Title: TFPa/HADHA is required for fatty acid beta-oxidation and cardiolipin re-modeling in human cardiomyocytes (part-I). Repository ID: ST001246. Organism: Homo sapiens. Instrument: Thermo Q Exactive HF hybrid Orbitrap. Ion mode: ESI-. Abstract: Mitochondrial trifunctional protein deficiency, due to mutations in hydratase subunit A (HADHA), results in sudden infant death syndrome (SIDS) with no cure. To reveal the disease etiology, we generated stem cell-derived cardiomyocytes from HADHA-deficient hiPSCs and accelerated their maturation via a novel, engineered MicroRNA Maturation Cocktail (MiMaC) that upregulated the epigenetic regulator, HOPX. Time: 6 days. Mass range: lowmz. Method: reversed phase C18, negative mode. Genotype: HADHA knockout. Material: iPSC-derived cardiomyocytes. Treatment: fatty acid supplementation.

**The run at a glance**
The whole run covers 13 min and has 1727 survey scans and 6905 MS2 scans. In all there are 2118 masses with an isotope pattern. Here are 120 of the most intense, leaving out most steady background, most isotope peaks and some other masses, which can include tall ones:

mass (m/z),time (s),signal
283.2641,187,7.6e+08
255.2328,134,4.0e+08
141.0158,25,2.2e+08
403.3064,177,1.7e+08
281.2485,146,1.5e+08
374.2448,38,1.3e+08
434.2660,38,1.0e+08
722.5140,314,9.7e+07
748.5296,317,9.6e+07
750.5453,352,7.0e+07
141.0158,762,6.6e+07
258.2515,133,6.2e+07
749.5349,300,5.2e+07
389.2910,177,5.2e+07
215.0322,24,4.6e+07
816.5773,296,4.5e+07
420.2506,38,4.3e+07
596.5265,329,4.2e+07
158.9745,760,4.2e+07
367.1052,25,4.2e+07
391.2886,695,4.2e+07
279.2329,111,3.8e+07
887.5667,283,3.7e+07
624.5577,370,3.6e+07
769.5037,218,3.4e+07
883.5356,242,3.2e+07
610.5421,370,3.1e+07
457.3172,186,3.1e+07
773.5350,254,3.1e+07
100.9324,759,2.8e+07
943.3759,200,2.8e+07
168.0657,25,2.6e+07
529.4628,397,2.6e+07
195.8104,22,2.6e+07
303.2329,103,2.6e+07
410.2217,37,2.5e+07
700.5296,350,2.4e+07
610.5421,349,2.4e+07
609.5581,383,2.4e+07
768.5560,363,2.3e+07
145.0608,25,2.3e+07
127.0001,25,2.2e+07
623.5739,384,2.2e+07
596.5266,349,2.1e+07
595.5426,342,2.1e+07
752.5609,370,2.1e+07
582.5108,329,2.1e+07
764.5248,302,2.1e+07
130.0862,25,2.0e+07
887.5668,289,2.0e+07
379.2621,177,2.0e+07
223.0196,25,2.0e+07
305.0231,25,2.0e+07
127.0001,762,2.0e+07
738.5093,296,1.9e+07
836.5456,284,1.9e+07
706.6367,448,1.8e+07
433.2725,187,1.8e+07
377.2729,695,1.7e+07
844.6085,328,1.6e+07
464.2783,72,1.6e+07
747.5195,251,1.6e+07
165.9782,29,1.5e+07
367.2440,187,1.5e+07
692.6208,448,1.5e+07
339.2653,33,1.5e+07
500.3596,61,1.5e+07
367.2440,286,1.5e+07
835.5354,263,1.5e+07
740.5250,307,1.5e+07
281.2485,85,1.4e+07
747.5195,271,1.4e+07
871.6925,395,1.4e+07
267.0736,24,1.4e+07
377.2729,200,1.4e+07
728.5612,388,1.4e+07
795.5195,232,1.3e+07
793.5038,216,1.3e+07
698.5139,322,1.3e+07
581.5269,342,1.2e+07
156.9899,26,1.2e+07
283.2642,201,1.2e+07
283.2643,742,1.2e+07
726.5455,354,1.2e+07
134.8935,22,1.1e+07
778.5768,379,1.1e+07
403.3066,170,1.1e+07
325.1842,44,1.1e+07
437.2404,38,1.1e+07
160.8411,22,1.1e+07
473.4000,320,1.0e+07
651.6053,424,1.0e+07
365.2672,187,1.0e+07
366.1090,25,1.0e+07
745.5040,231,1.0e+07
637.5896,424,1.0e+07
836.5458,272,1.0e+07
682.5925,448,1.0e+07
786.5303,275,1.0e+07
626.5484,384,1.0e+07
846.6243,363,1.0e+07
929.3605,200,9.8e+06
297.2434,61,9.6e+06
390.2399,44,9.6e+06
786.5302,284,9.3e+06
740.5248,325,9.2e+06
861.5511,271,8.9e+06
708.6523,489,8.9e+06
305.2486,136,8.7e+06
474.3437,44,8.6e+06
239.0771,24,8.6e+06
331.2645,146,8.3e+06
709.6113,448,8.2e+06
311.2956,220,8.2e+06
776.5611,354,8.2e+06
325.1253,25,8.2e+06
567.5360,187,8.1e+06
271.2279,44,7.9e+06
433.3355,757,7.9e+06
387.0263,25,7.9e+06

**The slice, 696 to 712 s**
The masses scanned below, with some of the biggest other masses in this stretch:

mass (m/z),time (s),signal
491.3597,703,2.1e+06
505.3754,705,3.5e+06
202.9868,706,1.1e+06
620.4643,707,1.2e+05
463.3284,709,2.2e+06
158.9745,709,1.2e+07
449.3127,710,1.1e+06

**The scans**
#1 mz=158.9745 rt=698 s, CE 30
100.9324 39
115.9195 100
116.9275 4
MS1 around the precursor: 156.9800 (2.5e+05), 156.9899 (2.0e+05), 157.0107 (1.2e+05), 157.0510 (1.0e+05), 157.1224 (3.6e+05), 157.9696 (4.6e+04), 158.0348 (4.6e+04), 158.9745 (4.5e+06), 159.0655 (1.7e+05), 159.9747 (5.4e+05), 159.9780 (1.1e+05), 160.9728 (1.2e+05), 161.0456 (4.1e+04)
Likely inorganic or metal-containing ion.

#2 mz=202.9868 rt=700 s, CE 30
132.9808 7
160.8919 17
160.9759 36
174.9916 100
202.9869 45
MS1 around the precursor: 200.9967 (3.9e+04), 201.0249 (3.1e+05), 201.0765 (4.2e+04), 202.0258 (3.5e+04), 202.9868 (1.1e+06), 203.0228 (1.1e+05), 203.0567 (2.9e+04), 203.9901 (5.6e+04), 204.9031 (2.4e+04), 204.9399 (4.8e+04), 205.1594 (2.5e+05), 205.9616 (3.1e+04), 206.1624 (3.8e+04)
Precursor loses CO to 174.9916, C2H2O to 160.9759. Formula candidates: C5H4N2O5P-, score 0.67. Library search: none.

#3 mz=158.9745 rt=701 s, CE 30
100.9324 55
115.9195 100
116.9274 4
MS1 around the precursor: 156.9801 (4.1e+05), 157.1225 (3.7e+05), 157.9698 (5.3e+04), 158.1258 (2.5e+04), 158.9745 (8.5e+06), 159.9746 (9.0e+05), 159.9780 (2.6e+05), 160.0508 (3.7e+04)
Likely inorganic or metal-containing ion.

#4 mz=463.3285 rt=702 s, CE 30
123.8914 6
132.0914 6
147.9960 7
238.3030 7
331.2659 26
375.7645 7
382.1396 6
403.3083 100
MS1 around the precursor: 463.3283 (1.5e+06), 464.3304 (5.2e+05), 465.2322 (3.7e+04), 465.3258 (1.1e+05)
Best ion formula, uncertain: C24H47O8-.

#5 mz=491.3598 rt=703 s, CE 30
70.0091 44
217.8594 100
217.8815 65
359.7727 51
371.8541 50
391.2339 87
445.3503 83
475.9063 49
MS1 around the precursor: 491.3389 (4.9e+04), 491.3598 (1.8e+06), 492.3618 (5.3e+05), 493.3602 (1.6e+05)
Best ion formula, uncertain: C26H51O8-. This scan alone may not settle the call. Much of the strong signal is not assigned to this ion.

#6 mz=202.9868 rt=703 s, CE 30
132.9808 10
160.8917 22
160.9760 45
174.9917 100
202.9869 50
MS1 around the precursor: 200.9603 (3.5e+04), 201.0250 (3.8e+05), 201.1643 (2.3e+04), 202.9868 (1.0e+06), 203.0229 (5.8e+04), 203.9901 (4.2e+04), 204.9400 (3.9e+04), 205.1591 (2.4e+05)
Precursor loses CO to 174.9917, C2H2O to 160.9760. Formula candidates: C5H4N2O5P-, score 0.62. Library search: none.

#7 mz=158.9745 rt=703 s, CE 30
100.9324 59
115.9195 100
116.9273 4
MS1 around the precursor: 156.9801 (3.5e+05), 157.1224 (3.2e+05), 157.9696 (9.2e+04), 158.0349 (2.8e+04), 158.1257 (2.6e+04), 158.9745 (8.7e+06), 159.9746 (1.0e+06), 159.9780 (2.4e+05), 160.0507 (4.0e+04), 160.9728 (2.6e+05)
Likely inorganic or metal-containing ion.

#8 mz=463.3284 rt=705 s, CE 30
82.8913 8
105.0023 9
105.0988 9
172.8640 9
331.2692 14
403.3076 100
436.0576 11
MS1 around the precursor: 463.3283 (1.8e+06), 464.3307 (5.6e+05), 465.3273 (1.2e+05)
Precursor loses C2H4O2 to 403.3076. Best ion formula, uncertain: C24H47O8-. This scan alone may not settle the call.

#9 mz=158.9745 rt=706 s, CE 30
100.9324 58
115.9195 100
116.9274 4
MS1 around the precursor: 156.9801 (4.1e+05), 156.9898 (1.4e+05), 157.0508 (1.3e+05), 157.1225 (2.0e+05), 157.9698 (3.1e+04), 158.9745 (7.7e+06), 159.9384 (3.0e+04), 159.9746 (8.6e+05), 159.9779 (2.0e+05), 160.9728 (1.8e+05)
Likely inorganic or metal-containing ion.

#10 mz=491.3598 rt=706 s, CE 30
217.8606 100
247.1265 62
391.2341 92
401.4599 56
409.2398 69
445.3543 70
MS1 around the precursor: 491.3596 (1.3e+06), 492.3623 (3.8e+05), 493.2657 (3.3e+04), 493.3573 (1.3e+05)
Precursor loses CH2O2 to 445.3543. Assigned ions: 445.3543 C25H49O6-, 391.2341 C19H35O8-. Best ion formula, uncertain: C26H51O8-. Much of the strong signal is not assigned to this ion.

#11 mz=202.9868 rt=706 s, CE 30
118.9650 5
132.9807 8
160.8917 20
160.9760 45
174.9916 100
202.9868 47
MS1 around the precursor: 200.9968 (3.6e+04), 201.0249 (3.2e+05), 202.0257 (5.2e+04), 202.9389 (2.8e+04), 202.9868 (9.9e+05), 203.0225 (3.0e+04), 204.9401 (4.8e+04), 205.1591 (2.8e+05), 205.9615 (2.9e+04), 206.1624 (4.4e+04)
Precursor loses CO to 174.9916, C2H2O to 160.9760. Formula candidates: C6H4ClN2O4-, score 0.41. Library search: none.

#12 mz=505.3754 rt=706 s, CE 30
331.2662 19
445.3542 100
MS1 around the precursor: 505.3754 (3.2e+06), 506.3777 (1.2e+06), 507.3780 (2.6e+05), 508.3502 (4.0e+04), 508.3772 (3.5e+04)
Precursor loses C2H4O2 to 445.3542. Best ion formula, uncertain: C27H53O8-.

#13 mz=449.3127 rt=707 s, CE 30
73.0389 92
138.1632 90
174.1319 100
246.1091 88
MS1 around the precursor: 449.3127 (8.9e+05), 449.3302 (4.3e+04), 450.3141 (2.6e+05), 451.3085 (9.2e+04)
Best ion formula, uncertain: C23H45O8-. This scan alone may not settle the call. Much of the strong signal is not assigned to this ion.

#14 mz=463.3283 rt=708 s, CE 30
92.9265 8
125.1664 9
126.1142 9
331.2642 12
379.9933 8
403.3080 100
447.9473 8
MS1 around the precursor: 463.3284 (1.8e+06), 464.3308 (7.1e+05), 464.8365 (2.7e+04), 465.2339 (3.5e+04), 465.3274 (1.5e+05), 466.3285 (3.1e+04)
Ion formula C24H47O8-; adduct and structure open. This scan alone may not settle the call.

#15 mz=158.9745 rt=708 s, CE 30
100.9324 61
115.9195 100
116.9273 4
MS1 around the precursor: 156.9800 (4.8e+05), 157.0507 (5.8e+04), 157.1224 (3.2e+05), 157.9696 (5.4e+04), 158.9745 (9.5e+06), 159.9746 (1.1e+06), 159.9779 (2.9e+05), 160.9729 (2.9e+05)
Likely inorganic or metal-containing ion.

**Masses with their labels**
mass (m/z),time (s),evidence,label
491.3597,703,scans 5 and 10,tentatively C26H51O8- (the spectrum may be mixed)
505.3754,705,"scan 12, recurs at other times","tentatively C27H53O8- (perhaps background, or a peak's tail)"
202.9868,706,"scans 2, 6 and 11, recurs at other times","unassigned (perhaps background, or a peak's tail)"
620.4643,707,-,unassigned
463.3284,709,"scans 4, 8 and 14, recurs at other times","tentatively C24H47O8- (perhaps background, or a peak's tail)"
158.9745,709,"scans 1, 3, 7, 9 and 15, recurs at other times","probably an inorganic or metal-containing ion (perhaps background, or a peak's tail)"
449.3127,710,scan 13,tentatively C23H45O8- (the spectrum may be mixed)